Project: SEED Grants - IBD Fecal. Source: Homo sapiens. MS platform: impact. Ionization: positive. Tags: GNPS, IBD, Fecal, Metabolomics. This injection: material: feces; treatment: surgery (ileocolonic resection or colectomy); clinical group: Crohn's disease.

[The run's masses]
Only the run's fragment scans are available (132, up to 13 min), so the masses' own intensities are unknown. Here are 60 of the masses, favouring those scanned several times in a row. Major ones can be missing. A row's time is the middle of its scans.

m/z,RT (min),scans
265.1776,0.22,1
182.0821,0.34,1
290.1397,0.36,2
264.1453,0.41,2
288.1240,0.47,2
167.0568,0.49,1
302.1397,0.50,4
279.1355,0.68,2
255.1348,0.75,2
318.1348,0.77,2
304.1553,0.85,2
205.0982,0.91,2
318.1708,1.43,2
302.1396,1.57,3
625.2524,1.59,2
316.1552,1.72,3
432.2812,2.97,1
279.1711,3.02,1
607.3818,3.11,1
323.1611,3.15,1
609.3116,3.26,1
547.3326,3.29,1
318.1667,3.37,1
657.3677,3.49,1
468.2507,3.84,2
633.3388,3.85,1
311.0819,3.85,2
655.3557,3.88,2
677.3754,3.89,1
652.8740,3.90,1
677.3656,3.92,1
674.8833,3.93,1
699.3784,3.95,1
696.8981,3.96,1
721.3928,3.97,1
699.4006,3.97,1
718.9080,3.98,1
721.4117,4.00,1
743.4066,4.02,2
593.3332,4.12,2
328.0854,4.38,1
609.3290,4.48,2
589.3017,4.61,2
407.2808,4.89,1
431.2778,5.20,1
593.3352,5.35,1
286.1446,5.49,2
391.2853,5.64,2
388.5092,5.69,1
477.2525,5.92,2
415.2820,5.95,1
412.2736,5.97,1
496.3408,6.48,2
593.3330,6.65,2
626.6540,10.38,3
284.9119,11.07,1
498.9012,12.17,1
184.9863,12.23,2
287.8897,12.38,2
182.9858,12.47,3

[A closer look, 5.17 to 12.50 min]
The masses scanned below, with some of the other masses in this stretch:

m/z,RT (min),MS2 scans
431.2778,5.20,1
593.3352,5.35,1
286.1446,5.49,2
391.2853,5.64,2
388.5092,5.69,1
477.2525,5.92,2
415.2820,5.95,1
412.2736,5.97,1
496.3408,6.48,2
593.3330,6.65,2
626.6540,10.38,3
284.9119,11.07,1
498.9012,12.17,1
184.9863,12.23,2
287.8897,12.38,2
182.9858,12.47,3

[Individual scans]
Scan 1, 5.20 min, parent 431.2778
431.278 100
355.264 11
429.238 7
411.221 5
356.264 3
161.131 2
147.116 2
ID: [M+Na]+ of C24H40O5: cholic acid, CC(CCC(=O)O)C1CCC2C3C(O)CC4CC(O)CCC4(C)C3CC(O)C12C, or an isomer much like it. Class: Steroids and steroid derivatives.
Possible structures for C24H40O5 [M+Na]+ (probability):
  cholic acid, CC(CCC(=O)O)C1CCC2C3C(O)CC4CC(O)CCC4(C)C3CC(O)C12C 0.39
  1,3,12-Trihydroxycholan-24-oic acid, CC(CCC(=O)O)C1CCC2C3CCC4CC(O)CC(O)C4(C)C3CC(O)C12C 0.09
  3alpha,11beta,12beta-Trihydroxy-5beta-cholan-24-oic Acid, CC(CCC(=O)O)C1CCC2C3CCC4CC(O)CCC4(C)C3C(O)C(O)C12C 0.07
  3alpha,12alpha,15alpha-Trihydroxy-5beta-cholan-24-oic Acid, CC(CCC(=O)O)C1CC(O)C2C3CCC4CC(O)CCC4(C)C3CC(O)C12C 0.05
  3alpha,12alpha,16alpha-Trihydroxy-5beta-cholan-24-oic Acid, CC(CCC(=O)O)C1C(O)CC2C3CCC4CC(O)CCC4(C)C3CC(O)C21C 0.04
  other 0.36

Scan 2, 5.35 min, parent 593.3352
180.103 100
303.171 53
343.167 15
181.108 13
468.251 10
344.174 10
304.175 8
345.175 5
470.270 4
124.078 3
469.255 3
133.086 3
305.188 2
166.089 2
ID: Tentatively Urobilinogen, CCC1=C(C)C(Cc2[nH]c(Cc3[nH]c(CC4NC(=O)C(C)=C4CC)c(C)c3CCC(=O)O)c(CCC(=O)O)c2C)NC1=O (C33H44N4O6, [M+H]+). Class: Tetrapyrroles and derivatives.
Possible structures for C33H44N4O6 [M+H]+ (probability):
  Urobilinogen, CCC1=C(C)C(Cc2[nH]c(Cc3[nH]c(CC4NC(=O)C(C)=C4CC)c(C)c3CCC(=O)O)c(CCC(=O)O)c2C)NC1=O 0.65
  CCC1=C(C)C(Cc2[nH]c(Cc3[nH]c(CC4NC(=O)C(CC)=C4C)c(C)c3CCC(=O)O)c(CCC(=O)O)c2C)NC1=O 0.06
  other 0.29
Peaks:
  343.167 C19H23N2O4+
  303.171 C17H23N2O3+
  180.103 C10H14NO2+

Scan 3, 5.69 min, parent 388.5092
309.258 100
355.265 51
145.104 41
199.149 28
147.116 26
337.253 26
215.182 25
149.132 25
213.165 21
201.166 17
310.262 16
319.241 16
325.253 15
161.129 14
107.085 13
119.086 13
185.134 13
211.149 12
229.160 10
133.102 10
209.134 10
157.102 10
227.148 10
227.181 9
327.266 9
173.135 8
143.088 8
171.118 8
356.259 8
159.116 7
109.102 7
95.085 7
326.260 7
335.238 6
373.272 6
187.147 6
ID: Low-mass fragments fit 171.118 C13H15+, 157.102 C12H13+, 133.102 C10H13+, 119.086 C9H11+, 109.102 C8H13+.

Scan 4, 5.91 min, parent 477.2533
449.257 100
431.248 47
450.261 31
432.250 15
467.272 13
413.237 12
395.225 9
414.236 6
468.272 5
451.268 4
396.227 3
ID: Precursor loses CO to 449.257, CH2O2 to 431.248, CH2O2 + H2O to 413.237.

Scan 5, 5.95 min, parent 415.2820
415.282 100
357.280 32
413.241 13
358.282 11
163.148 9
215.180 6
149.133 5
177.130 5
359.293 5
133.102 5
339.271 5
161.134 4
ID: Ion C24H40NaO4+, likely [M+Na]+ of C24H40O4; structure open. Class: Steroids and steroid derivatives.
Possible structures for C24H40O4 [M+Na]+ (probability):
  Deoxycholic acid, CC(CCC(=O)O)C1CCC2C3CCC4CC(O)CCC4(C)C3CC(O)C12C 0.23
  11beta,12beta-Dihydroxy-5beta-cholan-24-oic Acid, CC(CCC(=O)O)C1CCC2C3CCC4CCCCC4(C)C3C(O)C(O)C12C 0.11
  1beta,3alpha-Dihydroxy-5beta-cholan-24-oic Acid, CC(CCC(=O)O)C1CCC2C3CCC4CC(O)CC(O)C4(C)C3CCC12C 0.10
  CC(CCC(=O)O)C1CCC2C3CCC4CC(O)CCC4(C)C3C(O)CC12C 0.08
  Isodeoxycholic acid, CC(CCC(=O)O)C1CCC2C3C(O)CC4CCCCC4(C)C3CC(O)C12C 0.06
  other 0.42
Peaks:
  415.282 C24H40NaO4+ precursor
  339.271 C24H35O+
  215.180 C16H23+
  163.148 C12H19+
  161.134 C12H17+
  149.133 C11H17+
  133.102 C10H13+

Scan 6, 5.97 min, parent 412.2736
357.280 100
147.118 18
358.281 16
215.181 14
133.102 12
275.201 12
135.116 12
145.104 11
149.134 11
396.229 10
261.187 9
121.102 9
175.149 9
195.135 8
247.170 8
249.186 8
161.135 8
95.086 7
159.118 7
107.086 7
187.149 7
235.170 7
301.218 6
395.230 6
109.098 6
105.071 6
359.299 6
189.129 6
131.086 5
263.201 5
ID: Low-mass fragments fit 159.118 C12H15+, 149.134 C11H17+, 147.118 C11H15+, 133.102 C10H13+, 131.086 C10H11+, 121.102 C9H13+, 107.086 C8H11+, 105.071 C8H9+, 95.086 C7H11+.

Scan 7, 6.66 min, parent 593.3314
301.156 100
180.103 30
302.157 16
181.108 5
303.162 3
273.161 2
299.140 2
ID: The ion is C33H45N4O6+. Class: Tetrapyrroles and derivatives.
Peaks:
  301.156 C17H21N2O3+
  180.103 C10H14NO2+

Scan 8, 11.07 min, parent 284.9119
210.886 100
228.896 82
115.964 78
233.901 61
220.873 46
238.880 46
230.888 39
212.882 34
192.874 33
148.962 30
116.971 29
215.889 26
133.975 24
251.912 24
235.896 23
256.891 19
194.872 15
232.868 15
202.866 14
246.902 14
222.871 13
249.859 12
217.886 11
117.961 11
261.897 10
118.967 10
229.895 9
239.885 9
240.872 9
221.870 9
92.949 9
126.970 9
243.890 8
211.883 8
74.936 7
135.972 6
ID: Reads as inorganic or metal-containing ion.

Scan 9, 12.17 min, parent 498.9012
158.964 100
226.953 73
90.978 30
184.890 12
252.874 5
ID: Reads as salt cluster ion.

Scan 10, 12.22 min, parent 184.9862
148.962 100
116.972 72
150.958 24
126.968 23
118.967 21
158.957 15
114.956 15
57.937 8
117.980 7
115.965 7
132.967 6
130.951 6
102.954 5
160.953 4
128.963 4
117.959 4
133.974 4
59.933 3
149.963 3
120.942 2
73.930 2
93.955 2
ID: Reads as inorganic or metal-containing ion.

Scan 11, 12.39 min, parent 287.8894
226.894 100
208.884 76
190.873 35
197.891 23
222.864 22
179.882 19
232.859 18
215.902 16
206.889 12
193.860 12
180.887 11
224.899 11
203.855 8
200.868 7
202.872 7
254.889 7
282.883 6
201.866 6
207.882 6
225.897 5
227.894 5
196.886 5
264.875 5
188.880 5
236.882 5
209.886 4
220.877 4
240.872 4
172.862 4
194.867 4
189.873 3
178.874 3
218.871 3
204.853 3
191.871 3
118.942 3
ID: Reads as inorganic or metal-containing ion.

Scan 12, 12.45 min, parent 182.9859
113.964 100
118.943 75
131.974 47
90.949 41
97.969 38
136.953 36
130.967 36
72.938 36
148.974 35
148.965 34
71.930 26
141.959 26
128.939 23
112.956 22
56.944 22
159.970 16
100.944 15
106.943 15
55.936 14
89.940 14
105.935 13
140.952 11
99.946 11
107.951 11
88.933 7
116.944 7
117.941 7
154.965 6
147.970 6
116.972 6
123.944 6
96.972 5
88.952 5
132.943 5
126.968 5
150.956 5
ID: Reads as inorganic or metal-containing ion.

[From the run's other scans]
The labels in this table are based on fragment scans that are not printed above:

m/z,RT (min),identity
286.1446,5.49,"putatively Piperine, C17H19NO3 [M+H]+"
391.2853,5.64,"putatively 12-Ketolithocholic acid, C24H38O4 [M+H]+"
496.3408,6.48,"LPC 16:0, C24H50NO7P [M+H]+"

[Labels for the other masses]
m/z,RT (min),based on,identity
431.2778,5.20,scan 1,"cholic acid or an isomer, C24H40O5 [M+Na]+"
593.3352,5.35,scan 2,"tentatively Urobilinogen, C33H44N4O6 [M+H]+"
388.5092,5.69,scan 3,no label
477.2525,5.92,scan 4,no label
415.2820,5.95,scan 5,probably C24H40O4 [M+Na]+
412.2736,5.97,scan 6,no label
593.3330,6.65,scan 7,C33H45N4O6+
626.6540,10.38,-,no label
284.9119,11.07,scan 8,probably an inorganic or metal-containing ion
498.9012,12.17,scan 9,probably a salt cluster ion
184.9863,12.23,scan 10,probably an inorganic or metal-containing ion
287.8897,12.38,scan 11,probably an inorganic or metal-containing ion
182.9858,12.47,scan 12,probably an inorganic or metal-containing ion